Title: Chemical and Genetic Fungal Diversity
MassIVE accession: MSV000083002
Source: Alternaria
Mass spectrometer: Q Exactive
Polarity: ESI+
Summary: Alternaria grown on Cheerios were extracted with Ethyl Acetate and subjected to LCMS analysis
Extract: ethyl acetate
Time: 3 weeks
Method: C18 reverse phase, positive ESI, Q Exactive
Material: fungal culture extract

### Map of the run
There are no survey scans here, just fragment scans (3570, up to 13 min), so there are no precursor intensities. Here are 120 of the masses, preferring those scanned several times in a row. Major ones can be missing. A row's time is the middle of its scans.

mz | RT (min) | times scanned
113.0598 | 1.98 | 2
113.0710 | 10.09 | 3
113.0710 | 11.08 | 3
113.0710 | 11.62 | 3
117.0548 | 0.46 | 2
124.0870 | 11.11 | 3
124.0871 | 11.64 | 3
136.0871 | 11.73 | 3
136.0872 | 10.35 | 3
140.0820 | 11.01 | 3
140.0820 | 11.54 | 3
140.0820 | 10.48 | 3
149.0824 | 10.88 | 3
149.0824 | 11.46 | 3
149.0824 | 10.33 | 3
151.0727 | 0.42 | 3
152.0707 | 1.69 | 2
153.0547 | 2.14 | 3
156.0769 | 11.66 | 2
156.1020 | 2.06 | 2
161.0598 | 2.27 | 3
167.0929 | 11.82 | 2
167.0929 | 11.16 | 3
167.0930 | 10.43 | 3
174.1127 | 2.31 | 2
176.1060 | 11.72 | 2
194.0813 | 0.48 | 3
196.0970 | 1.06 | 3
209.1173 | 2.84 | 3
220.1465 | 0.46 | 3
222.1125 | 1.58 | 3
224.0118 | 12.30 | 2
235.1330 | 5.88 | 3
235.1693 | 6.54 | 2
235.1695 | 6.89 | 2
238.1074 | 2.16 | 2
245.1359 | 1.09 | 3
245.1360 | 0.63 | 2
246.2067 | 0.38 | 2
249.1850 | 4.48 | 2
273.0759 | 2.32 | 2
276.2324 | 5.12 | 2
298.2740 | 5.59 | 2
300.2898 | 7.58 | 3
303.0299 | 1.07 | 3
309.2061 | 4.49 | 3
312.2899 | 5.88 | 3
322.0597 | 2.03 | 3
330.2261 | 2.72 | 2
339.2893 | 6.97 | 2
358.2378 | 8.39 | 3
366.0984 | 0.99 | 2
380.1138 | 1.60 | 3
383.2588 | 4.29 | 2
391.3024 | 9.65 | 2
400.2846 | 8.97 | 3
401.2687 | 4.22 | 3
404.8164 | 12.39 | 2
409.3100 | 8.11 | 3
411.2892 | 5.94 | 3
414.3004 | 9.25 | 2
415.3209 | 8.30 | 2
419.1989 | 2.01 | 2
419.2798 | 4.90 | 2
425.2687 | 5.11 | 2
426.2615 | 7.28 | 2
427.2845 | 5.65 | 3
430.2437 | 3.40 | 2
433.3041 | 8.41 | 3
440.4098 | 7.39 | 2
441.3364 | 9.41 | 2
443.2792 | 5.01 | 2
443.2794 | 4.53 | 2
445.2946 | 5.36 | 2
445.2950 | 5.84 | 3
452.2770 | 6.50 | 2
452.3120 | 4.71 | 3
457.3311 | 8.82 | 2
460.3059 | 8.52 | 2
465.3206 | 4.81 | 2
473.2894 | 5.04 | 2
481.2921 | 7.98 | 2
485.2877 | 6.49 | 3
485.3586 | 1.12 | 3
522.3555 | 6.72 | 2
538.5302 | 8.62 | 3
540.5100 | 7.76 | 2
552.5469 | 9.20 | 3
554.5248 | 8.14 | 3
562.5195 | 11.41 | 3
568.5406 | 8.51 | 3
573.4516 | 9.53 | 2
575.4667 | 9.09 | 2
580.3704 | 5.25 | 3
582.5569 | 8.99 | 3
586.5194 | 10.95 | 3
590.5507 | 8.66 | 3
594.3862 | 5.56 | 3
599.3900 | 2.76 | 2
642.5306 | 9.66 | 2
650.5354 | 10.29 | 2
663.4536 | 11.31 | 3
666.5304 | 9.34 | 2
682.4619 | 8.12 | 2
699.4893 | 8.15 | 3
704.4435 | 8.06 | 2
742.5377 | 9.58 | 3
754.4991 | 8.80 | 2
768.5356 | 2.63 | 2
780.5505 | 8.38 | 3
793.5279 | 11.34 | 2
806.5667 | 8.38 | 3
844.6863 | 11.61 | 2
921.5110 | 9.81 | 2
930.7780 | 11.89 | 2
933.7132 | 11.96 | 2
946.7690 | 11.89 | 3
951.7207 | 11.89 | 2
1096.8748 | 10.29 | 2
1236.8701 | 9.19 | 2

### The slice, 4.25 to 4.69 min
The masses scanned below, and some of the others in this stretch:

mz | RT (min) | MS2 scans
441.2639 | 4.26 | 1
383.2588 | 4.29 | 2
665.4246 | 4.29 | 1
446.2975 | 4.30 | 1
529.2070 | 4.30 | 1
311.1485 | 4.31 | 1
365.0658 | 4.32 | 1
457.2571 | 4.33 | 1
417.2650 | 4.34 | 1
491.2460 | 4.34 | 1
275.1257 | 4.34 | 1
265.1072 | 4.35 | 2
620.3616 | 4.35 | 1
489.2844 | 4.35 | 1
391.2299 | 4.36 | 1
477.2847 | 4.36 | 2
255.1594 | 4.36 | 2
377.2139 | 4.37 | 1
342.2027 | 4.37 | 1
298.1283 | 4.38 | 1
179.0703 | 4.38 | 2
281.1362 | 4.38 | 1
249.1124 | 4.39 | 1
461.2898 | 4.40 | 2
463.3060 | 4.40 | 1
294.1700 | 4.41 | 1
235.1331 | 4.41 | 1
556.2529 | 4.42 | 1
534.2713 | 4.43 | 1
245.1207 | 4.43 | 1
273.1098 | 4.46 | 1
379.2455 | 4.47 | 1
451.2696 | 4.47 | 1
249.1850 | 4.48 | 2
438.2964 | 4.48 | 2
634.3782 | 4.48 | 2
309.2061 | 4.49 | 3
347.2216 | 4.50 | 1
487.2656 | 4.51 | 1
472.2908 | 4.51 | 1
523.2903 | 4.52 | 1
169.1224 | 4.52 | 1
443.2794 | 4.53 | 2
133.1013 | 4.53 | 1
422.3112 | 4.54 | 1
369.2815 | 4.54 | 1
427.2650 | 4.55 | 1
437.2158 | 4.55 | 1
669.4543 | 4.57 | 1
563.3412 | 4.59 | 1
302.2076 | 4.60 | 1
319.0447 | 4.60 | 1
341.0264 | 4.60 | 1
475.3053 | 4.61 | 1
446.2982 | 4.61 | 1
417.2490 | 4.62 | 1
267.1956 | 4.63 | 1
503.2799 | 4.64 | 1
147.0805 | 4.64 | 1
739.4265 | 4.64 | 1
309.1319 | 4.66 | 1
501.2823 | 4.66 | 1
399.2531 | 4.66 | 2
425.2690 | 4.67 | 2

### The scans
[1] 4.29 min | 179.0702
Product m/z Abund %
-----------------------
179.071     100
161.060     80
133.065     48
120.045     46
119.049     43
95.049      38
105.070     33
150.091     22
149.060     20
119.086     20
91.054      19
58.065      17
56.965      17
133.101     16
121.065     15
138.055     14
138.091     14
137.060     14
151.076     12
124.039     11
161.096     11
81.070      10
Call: Ion C10H11O3+, likely [M+H]+ of C10H10O3; structure open. Confidence 0.88.
Fragment ions:
- m/z 179.071 C10H11O3+ (precursor)
- m/z 161.060 C10H9O2+ (H2O lost)
- m/z 151.076 C9H11O2+ (CO lost)
- m/z 149.060 C9H9O2+ (CH2O lost)
- m/z 137.060 C8H9O2+ (C2H2O lost)
- m/z 133.065 C9H9O+ (CH2O2 lost)
- m/z 121.065 C8H9O+ (C2H2O2 lost)
- m/z 119.049 C8H7O+ (C2H4O2 lost)
- m/z 105.070 C8H9+ (C2H2O3 lost)
- m/z 95.049 C6H7O+ (C4H4O2 lost)
- m/z 91.054 C7H7+ (C3H4O3 lost)
- m/z 81.070 C6H9+ (C4H2O3 lost)

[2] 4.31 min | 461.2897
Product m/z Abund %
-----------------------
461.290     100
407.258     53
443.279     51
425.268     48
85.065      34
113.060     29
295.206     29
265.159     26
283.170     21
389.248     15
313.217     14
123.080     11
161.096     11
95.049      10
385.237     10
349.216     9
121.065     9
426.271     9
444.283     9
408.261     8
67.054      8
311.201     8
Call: The ion is C27H41O6+. Confidence 1.00.
Fragment ions:
- m/z 461.290 C27H41O6+ (precursor)
- m/z 443.279 C27H39O5+ (H2O lost)
- m/z 425.268 C27H37O4+ (2 H2O lost)
- m/z 407.258 C27H35O3+ (3 H2O lost)
- m/z 389.248 C27H33O2+
- m/z 385.237 C24H33O4+ (C3H8O2 lost)
- m/z 349.216 C24H29O2+
- m/z 313.217 C21H29O2+
- m/z 311.201 C21H27O2+
- m/z 295.206 C21H27O+
- m/z 283.170 C19H23O2+
- m/z 161.096 C11H13O+
- m/z 123.080 C8H11O+
- m/z 121.065 C8H9O+
- m/z 113.060 C6H9O2+
- m/z 95.049 C6H7O+
- m/z 85.065 C5H9O+
- m/z 67.054 C5H7+

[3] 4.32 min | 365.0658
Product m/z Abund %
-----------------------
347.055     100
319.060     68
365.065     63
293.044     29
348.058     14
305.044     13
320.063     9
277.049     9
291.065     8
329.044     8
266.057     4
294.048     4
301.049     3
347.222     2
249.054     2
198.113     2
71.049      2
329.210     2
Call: Ion C20H13O7+, likely [M+H]+ of C20H12O7; structure open. Confidence 0.97.
Fragment ions:
- m/z 365.065 C20H13O7+ (precursor)
- m/z 347.055 C20H11O6+ (H2O lost)
- m/z 319.060 C19H11O5+ (CH2O2 lost)
- m/z 293.044 C17H9O5+ (C3H4O2 lost)
- m/z 291.065 C18H11O4+ (C2H2O3 lost)
- m/z 277.049 C17H9O4+ (C3H4O3 lost)

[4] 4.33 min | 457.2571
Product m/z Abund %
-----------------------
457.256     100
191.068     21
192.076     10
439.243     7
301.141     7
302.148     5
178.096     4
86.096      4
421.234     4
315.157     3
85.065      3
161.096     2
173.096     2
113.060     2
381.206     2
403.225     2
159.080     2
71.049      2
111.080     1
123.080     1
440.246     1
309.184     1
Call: Low-mass fragments fit 123.080 C8H11O+, 113.060 C6H9O2+, 111.080 C7H11O+, 86.096 C5H12N+, 85.065 C5H9O+, 71.049 C4H7O+.

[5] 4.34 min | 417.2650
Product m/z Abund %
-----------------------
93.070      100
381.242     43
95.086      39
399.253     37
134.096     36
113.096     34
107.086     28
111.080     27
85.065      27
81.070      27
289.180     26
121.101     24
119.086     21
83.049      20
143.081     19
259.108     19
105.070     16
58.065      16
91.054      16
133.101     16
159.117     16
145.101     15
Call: Precursor loses H2O to 399.253. Low-mass fragments fit 159.117 C12H15+, 145.101 C11H13+, 143.081 C6H11N2O2+, 134.096 C9H12N+, 133.101 C10H13+, 119.086 C9H11+, 113.096 C7H13O+, 111.080 C7H11O+, 107.086 C8H11+, 105.070 C8H9+, 95.086 C7H11+, 93.070 C7H9+, 91.054 C7H7+, 85.065 C5H9O+, 83.049 C5H7O+, 81.070 C6H9+, 58.065 C3H8N+. Formula candidates: C18H37N6O3S+, score 0.41.

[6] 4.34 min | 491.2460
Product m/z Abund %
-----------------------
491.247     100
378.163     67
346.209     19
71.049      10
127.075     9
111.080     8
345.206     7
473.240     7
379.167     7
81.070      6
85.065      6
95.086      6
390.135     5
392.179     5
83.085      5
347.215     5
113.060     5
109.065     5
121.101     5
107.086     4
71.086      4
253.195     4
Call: Low-mass fragments fit 127.075 C7H11O2+, 113.060 C6H9O2+, 111.080 C7H11O+, 109.065 C7H9O+, 107.086 C8H11+, 95.086 C7H11+, 85.065 C5H9O+, 83.085 C6H11+, 81.070 C6H9+, 71.086 C5H11+, 71.049 C4H7O+.

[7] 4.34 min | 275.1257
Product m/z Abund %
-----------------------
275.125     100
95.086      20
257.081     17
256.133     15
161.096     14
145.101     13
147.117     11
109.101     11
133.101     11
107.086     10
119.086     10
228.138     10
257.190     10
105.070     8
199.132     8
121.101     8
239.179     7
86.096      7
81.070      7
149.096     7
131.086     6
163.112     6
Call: Low-mass fragments fit 163.112 C11H15O+, 149.096 C10H13O+, 147.117 C11H15+, 145.101 C11H13+, 133.101 C10H13+, 131.086 C10H11+, 119.086 C9H11+, 109.101 C8H13+, 107.086 C8H11+, 105.070 C8H9+, 95.086 C7H11+, 86.096 C5H12N+, 81.070 C6H9+.

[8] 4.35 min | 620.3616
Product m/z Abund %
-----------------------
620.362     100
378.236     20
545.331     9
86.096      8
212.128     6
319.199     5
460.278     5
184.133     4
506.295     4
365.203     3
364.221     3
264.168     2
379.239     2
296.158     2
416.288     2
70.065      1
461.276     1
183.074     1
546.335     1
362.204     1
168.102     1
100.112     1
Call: Ion C29H51N5NaO8+, likely [M+Na]+ of C29H51N5O8; structure open. Confidence 0.94. Likely class: Carboxylic acids and derivatives.
Fragment ions:
- m/z 620.362 C29H51N5NaO8+ (precursor)
- m/z 545.331 C27H46N4NaO6+ (C2H5NO2 lost)
- m/z 506.295 C23H41N5NaO6+
- m/z 365.203 C14H29N4O7+
- m/z 364.221 C17H31N3NaO4+
- m/z 296.158 C12H23N3NaO4+
- m/z 264.168 C12H23N3NaO2+
- m/z 212.128 C11H18NO3+
- m/z 184.133 C10H18NO2+
- m/z 183.074 C6H12N2NaO3+
- m/z 168.102 C9H14NO2+
- m/z 100.112 C6H14N+
- m/z 86.096 C5H12N+
- m/z 70.065 C4H8N+

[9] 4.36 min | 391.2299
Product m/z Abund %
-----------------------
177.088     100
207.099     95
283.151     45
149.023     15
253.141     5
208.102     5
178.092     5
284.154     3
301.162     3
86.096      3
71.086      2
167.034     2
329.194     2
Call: [M+H]+, C15H30N6O6, COCN(COC)c1nc(N(COC)COC)nc(N(COC)COC)n1, Hexa(methoxymethyl)melamine [level 2]. Class: Organonitrogen compounds.
Fragment ions:
- m/z 329.194 C13H25N6O4+ (C2H6O2 lost)
- m/z 301.162 C11H21N6O4+ (C4H10O2 lost)
- m/z 207.099 C8H11N6O+
- m/z 177.088 C7H9N6+

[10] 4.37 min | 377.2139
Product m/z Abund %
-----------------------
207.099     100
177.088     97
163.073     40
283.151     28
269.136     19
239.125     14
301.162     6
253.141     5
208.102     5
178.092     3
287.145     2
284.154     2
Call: Level 2: C14H28N6O6 | [M+H]+ | COCN(CO)c1nc(N(COC)COC)nc(N(COC)COC)n1.
Fragment ions:
- m/z 301.162 C11H21N6O4+ (C3H8O2 lost)
- m/z 287.145 C10H19N6O4+ (C4H10O2 lost)
- m/z 283.151 C11H19N6O3+
- m/z 207.099 C8H11N6O+
- m/z 177.088 C7H9N6+
- m/z 163.073 C6H7N6+

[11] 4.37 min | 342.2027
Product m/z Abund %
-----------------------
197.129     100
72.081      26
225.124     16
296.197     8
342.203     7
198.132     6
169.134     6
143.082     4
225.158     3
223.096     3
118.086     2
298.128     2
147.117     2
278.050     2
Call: Ion C16H28N3O5+, likely [M+H]+ of C16H27N3O5; structure open. Confidence 0.84. Likely class: Carboxylic acids and derivatives.
Fragment ions:
- m/z 342.203 C16H28N3O5+ (precursor)
- m/z 296.197 C15H26N3O3+ (CH2O2 lost)
- m/z 225.124 C11H17N2O3+
- m/z 197.129 C10H17N2O2+
- m/z 169.134 C9H17N2O+
- m/z 143.082 C6H11N2O2+
- m/z 72.081 C4H10N+

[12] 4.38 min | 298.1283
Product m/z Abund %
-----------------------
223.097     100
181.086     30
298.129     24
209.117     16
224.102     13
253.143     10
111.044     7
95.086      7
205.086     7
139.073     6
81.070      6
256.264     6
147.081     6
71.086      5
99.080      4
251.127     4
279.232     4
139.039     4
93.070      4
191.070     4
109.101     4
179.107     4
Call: Ion formula probably C14H20NO6+. Confidence 0.81.
Fragment ions:
- m/z 298.129 C14H20NO6+ (precursor)
- m/z 223.097 C12H15O4+ (C2H5NO2 lost)
- m/z 209.117 C12H17O3+ (C2H3NO3 lost)
- m/z 205.086 C12H13O3+ (C2H7NO3 lost)
- m/z 181.086 C10H13O3+
- m/z 147.081 C10H11O+
- m/z 111.044 C6H7O2+
- m/z 99.080 C6H11O+
- m/z 95.086 C7H11+
- m/z 81.070 C6H9+
- m/z 71.086 C5H11+

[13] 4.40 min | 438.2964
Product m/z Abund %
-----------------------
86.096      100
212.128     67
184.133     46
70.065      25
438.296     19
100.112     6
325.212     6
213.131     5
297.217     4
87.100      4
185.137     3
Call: Ion C23H40N3O5+, likely [M+H]+ of C23H39N3O5; structure open. Confidence 0.82. Likely class: Peptidomimetics.
Fragment ions:
- m/z 438.296 C23H40N3O5+ (precursor)
- m/z 325.212 C17H29N2O4+
- m/z 212.128 C11H18NO3+
- m/z 184.133 C10H18NO2+
- m/z 100.112 C6H14N+
- m/z 86.096 C5H12N+
- m/z 70.065 C4H8N+

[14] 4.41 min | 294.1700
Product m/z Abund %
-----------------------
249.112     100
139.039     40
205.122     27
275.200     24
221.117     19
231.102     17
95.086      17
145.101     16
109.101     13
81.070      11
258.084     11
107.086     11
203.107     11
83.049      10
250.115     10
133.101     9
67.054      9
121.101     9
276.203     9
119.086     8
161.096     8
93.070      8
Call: Ion formula probably C16H24NO4+. Confidence 0.81.
Fragment ions:
- m/z 249.112 C14H17O4+ (C2H7N lost)
- m/z 231.102 C14H15O3+
- m/z 221.117 C13H17O3+ (C3H7NO lost)
- m/z 205.122 C13H17O2+ (C3H7NO2 lost)
- m/z 203.107 C13H15O2+ (C3H9NO2 lost)
- m/z 161.096 C11H13O+
- m/z 145.101 C11H13+
- m/z 139.039 C7H7O3+
- m/z 133.101 C10H13+
- m/z 119.086 C9H11+
- m/z 109.101 C8H13+
- m/z 107.086 C8H11+
- m/z 95.086 C7H11+
- m/z 93.070 C7H9+
- m/z 83.049 C5H7O+
- m/z 81.070 C6H9+
- m/z 67.054 C5H7+

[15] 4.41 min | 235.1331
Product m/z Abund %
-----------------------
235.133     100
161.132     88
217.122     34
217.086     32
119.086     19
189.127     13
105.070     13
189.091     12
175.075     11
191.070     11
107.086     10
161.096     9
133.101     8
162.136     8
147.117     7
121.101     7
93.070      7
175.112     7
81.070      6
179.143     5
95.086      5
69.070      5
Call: Ion C14H19O3+, likely [M+H]+ of C14H18O3; structure open. Confidence 0.81.
Fragment ions:
- m/z 235.133 C14H19O3+ (precursor)
- m/z 217.122 C14H17O2+ (H2O lost)
- m/z 191.070 C11H11O3+ (C3H8 lost)
- m/z 189.127 C13H17O+ (CH2O2 lost)
- m/z 189.091 C12H13O2+ (C2H6O lost)
- m/z 179.143 C12H19O+ (C2O2 lost)
- m/z 175.112 C12H15O+ (C2H4O2 lost)
- m/z 175.075 C11H11O2+ (C3H8O lost)
- m/z 161.132 C12H17+ (C2H2O3 lost)
- m/z 161.096 C11H13O+ (C3H6O2 lost)
- m/z 147.117 C11H15+ (C3H4O3 lost)
- m/z 133.101 C10H13+
- m/z 119.086 C9H11+
- m/z 107.086 C8H11+
- m/z 105.070 C8H9+
- m/z 95.086 C7H11+
- m/z 93.070 C7H9+
- m/z 81.070 C6H9+
- m/z 69.070 C5H9+
Candidates for C14H18O3 [M+H]+, with the chance of each:
- 0.07 3-oxatetracyclo[7.2.2.25,8.01,5]pentadecane-2,4-dione, O=C1OC(=O)C23CCC(CC2)C2CCC13CC2
- 0.06 CC1(C)CCCC2=C1CC1C(=O)OC(=O)C1C2
- 0.87 not listed

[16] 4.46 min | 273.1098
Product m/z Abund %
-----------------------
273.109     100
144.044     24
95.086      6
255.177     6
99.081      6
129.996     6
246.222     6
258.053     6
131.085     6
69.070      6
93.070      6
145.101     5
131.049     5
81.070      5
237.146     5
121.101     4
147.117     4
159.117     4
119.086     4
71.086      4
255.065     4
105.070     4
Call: Low-mass fragments fit 159.117 C12H15+, 147.117 C11H15+, 145.101 C11H13+, 131.085 C10H11+, 119.086 C9H11+, 105.070 C8H9+, 99.081 C6H11O+, 95.086 C7H11+, 93.070 C7H9+, 81.070 C6H9+, 71.086 C5H11+, 69.070 C5H9+.

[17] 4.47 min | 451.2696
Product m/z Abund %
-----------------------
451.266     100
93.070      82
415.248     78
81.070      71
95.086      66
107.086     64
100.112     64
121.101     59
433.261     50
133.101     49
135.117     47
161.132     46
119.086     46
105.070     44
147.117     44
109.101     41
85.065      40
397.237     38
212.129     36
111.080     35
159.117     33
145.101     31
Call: Precursor loses 2 H2O to 415.248, 3 H2O to 397.237. Low-mass fragments fit 161.132 C12H17+, 159.117 C12H15+, 147.117 C11H15+, 145.101 C11H13+, 135.117 C10H15+, 133.101 C10H13+, 119.086 C9H11+, 111.080 C7H11O+, 109.101 C8H13+, 107.086 C8H11+, 105.070 C8H9+, 100.112 C6H14N+, 95.086 C7H11+, 93.070 C7H9+, 85.065 C5H9O+, 81.070 C6H9+.

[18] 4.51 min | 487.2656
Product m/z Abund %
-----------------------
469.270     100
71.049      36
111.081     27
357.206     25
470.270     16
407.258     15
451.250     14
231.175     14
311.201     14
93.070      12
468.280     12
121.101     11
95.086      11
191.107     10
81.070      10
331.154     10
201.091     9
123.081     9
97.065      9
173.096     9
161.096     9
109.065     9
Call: Ion formula probably C26H40NaO7+. A better scan would help confirm this.

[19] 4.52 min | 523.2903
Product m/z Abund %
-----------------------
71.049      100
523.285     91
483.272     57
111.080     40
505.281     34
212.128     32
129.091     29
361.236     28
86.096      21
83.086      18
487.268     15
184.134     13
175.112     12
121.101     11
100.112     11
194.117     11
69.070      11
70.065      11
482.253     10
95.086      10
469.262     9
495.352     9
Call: Precursor loses H2O to 505.281, 2 H2O to 487.268. Low-mass fragments fit 129.091 C7H13O2+, 111.080 C7H11O+, 100.112 C6H14N+, 95.086 C7H11+, 86.096 C5H12N+, 83.086 C6H11+, 71.049 C4H7O+, 70.065 C4H8N+, 69.070 C5H9+. Formula candidates: C29H39N4O5+, score 0.11.

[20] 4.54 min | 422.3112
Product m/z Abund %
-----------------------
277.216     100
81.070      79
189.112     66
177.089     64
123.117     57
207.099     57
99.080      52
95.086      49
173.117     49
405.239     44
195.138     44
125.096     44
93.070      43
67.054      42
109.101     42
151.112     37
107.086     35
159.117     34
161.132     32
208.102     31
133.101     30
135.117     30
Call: Probably MG 18:1;O3, C21H40O7, as [M+NH4]+. Confidence 0.80.
Fragment ions:
- m/z 277.216 C18H29O2+
- m/z 195.138 C12H19O2+
- m/z 189.112 C9H17O4+
- m/z 173.117 C9H17O3+
- m/z 161.132 C12H17+
- m/z 159.117 C12H15+
- m/z 151.112 C10H15O+
- m/z 135.117 C10H15+
- m/z 133.101 C10H13+
- m/z 125.096 C8H13O+
- m/z 123.117 C9H15+
- m/z 109.101 C8H13+
- m/z 107.086 C8H11+
- m/z 99.080 C6H11O+
- m/z 95.086 C7H11+
- m/z 93.070 C7H9+
- m/z 81.070 C6H9+
- m/z 67.054 C5H7+

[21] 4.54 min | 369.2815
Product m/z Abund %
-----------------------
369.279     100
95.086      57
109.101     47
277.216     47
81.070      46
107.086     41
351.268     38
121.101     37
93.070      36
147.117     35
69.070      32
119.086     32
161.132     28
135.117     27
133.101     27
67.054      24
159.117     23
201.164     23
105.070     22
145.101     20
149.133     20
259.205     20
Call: Ion formula probably C25H37O2+. Confidence 0.80.
Fragment ions:
- m/z 369.279 C25H37O2+ (precursor)
- m/z 351.268 C25H35O+ (H2O lost)
- m/z 277.216 C18H29O2+ (C7H8 lost)
- m/z 259.205 C18H27O+
- m/z 201.164 C15H21+
- m/z 161.132 C12H17+
- m/z 159.117 C12H15+
- m/z 149.133 C11H17+
- m/z 147.117 C11H15+
- m/z 145.101 C11H13+
- m/z 135.117 C10H15+
- m/z 133.101 C10H13+
- m/z 119.086 C9H11+
- m/z 109.101 C8H13+
- m/z 107.086 C8H11+
- m/z 105.070 C8H9+
- m/z 95.086 C7H11+
- m/z 93.070 C7H9+
- m/z 81.070 C6H9+
- m/z 69.070 C5H9+
- m/z 67.054 C5H7+

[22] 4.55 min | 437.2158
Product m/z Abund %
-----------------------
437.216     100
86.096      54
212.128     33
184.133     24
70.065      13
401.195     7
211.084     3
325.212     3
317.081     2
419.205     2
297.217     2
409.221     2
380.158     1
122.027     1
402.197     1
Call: Likely Tentoxin, CC(C)CC1NC(=O)C(C)N(C)C(=O)CNC(=O)C(=Cc2ccccc2)N(C)C1=O or a close isomer (C22H30N4O4, [M+Na]+). Confidence 0.81. Likely class: Carboxylic acids and derivatives.
Fragment ions:
- m/z 437.216 C22H30N4NaO4+ (precursor)
- m/z 212.128 C11H18NO3+
- m/z 211.084 C11H12N2NaO+
- m/z 184.133 C10H18NO2+
- m/z 86.096 C5H12N+
- m/z 70.065 C4H8N+

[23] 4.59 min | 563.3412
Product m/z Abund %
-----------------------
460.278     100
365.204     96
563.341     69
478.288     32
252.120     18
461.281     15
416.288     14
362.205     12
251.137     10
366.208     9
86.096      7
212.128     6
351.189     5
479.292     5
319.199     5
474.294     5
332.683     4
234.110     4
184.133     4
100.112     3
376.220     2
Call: Ion C27H48N4NaO7+, likely [M+Na]+ of C27H48N4O7; structure open. Confidence 0.81.
Fragment ions:
- m/z 563.341 C27H48N4NaO7+ (precursor)
- m/z 478.288 C23H41N3NaO6+ (C4H7NO lost)
- m/z 474.294 C24H41N3NaO5+ (C3H7NO2 lost)
- m/z 460.278 C23H39N3NaO5+
- m/z 416.288 C22H39N3NaO3+
- m/z 362.205 C17H29N3NaO4+
- m/z 351.189 C16H28N2NaO5+
- m/z 252.120 C11H19NNaO4+
- m/z 251.137 C11H20N2NaO3+
- m/z 234.110 C11H17NNaO3+
- m/z 212.128 C11H18NO3+
- m/z 86.096 C5H12N+

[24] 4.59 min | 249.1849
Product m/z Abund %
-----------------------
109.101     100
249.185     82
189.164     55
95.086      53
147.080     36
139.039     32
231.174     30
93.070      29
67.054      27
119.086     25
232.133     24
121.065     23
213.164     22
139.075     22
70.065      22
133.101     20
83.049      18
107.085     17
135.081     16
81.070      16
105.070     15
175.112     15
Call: Precursor loses H2O to 231.174, 2 H2O to 213.164, C2H4O2 to 189.164. Low-mass fragments fit 139.075 C8H11O2+, 135.081 C9H11O+, 133.101 C10H13+, 121.065 C8H9O+, 119.086 C9H11+, 109.101 C8H13+, 107.085 C8H11+, 105.070 C8H9+, 95.086 C7H11+, 93.070 C7H9+, 83.049 C5H7O+, 81.070 C6H9+, 70.065 C4H8N+, 67.054 C5H7+.

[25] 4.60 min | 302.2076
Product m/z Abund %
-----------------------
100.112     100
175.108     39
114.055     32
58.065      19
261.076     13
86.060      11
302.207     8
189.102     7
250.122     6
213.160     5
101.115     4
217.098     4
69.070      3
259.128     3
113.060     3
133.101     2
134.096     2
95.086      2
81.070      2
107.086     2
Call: Ion C14H28N3O4+, likely [M+H]+ of C14H27N3O4; structure open. Confidence 0.76.
Fragment ions:
- m/z 302.207 C14H28N3O4+ (precursor)
- m/z 213.160 C11H21N2O2+ (C3H7NO2 lost)
- m/z 189.102 C11H13N2O+
- m/z 175.108 C7H15N2O3+
- m/z 114.055 C5H8NO2+
- m/z 100.112 C6H14N+
- m/z 86.060 C4H8NO+
- m/z 58.065 C3H8N+

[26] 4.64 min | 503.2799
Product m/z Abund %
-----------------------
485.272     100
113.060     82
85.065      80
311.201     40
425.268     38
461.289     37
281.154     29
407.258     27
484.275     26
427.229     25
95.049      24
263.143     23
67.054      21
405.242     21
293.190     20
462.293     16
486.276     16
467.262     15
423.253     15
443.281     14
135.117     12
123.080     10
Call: Low-mass fragments fit 135.117 C10H15+, 123.080 C8H11O+, 113.060 C6H9O2+, 95.049 C6H7O+, 85.065 C5H9O+, 67.054 C5H7+.

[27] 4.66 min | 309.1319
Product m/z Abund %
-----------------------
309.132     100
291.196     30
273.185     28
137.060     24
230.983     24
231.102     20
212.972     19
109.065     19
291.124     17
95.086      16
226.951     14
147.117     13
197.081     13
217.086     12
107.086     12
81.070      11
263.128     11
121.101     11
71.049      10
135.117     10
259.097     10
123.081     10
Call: Ion formula probably C16H21O6+. A better scan would help confirm this. Confidence 0.79.
Fragment ions:
- m/z 309.132 C16H21O6+ (precursor)
- m/z 291.124 C16H19O5+ (H2O lost)
- m/z 263.128 C15H19O4+ (CH2O2 lost)
- m/z 259.097 C15H15O4+
- m/z 231.102 C14H15O3+ (C2H6O3 lost)
- m/z 217.086 C13H13O3+ (C3H8O3 lost)
- m/z 197.081 C10H13O4+
- m/z 147.117 C11H15+
- m/z 137.060 C8H9O2+
- m/z 135.117 C10H15+
- m/z 123.081 C8H11O+
- m/z 109.065 C7H9O+
- m/z 107.086 C8H11+
- m/z 95.086 C7H11+
- m/z 81.070 C6H9+
- m/z 71.049 C4H7O+

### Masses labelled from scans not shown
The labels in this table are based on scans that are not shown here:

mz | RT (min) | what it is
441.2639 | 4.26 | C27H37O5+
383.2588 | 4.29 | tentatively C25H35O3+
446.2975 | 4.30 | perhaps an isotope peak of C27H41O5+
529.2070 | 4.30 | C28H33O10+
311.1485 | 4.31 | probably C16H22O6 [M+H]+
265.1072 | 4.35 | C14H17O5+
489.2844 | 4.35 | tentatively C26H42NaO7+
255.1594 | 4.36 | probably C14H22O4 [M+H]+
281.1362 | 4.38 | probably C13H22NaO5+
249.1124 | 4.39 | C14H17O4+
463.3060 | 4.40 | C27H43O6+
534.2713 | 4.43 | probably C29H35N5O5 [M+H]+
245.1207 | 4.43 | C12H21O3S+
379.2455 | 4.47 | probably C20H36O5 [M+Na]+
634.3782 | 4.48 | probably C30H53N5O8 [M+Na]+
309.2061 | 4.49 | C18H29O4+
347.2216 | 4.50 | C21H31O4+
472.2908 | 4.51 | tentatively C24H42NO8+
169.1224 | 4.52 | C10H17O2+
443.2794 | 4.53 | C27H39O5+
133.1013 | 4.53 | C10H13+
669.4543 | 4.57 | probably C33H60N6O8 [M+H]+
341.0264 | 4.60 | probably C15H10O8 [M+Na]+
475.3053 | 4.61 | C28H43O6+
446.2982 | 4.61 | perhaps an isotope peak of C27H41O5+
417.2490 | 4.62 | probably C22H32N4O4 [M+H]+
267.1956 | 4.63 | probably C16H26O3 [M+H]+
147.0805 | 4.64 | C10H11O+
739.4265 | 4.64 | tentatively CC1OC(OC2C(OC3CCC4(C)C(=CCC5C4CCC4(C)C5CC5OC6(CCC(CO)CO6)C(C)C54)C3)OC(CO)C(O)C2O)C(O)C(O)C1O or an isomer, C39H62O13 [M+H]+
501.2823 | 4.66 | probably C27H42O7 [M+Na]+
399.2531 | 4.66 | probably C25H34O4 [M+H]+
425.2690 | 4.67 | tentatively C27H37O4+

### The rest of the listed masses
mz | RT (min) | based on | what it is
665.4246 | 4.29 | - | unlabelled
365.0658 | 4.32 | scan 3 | probably C20H12O7 [M+H]+
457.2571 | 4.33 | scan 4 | unlabelled
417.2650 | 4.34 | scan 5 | unlabelled
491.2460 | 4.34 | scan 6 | unlabelled
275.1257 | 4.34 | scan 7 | unlabelled
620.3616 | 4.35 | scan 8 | probably C29H51N5O8 [M+Na]+
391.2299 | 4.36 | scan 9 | putatively Hexa(methoxymethyl)melamine, C15H30N6O6 [M+H]+, usually a lab contaminant
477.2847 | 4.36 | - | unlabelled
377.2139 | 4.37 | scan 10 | putatively COCN(CO)c1nc(N(COC)COC)nc(N(COC)COC)n1, C14H28N6O6 [M+H]+, usually a lab contaminant
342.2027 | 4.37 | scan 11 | probably C16H27N3O5 [M+H]+
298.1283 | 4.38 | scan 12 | tentatively C14H20NO6+
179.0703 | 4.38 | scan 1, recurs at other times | probably C10H10O3 [M+H]+ (perhaps background, or a peak's tail)
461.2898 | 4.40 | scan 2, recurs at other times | C27H41O6+ (perhaps background, or a peak's tail)
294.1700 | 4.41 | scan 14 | tentatively C16H24NO4+
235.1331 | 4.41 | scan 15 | probably C14H18O3 [M+H]+
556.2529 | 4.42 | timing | probably [M+Na]+ of the molecule that gives 534.2713 (C29H35N5O5)
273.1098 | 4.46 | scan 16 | unlabelled
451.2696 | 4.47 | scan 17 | unlabelled
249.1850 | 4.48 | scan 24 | unlabelled
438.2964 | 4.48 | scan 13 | probably C23H39N3O5 [M+H]+
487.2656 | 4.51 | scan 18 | tentatively C26H40NaO7+
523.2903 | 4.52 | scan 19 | unlabelled
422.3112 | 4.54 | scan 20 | likely MG 18:1;O3, C21H40O7 [M+NH4]+
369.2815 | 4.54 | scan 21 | tentatively C25H37O2+
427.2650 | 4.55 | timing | probably [M+Na]+ of the molecule that gives 422.3112 (likely MG 18:1;O3)
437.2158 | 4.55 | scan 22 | likely Tentoxin or an isomer, C22H30N4O4 [M+Na]+
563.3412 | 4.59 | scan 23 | probably C27H48N4O7 [M+Na]+
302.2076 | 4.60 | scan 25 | probably C14H27N3O4 [M+H]+
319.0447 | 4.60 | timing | probably [M+H]+ of the molecule that gives 341.0264 (C15H10O8)
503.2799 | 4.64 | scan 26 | unlabelled
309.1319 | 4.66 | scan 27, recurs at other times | tentatively C16H21O6+ (perhaps background, or a peak's tail)

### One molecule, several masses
- At 4.43 min, 2 masses probably come from one molecule, C29H35N5O5: 534.2713 [M+H]+ and 556.2529 [M+Na]+.
- At 4.54 min, 2 masses probably come from one molecule, likely MG 18:1;O3 (C21H40O7): 422.3112 [M+NH4]+ and 427.2650 [M+Na]+.
- At 4.60 min, 2 masses probably come from one molecule, C15H10O8: 341.0264 [M+Na]+ and 319.0447 [M+H]+.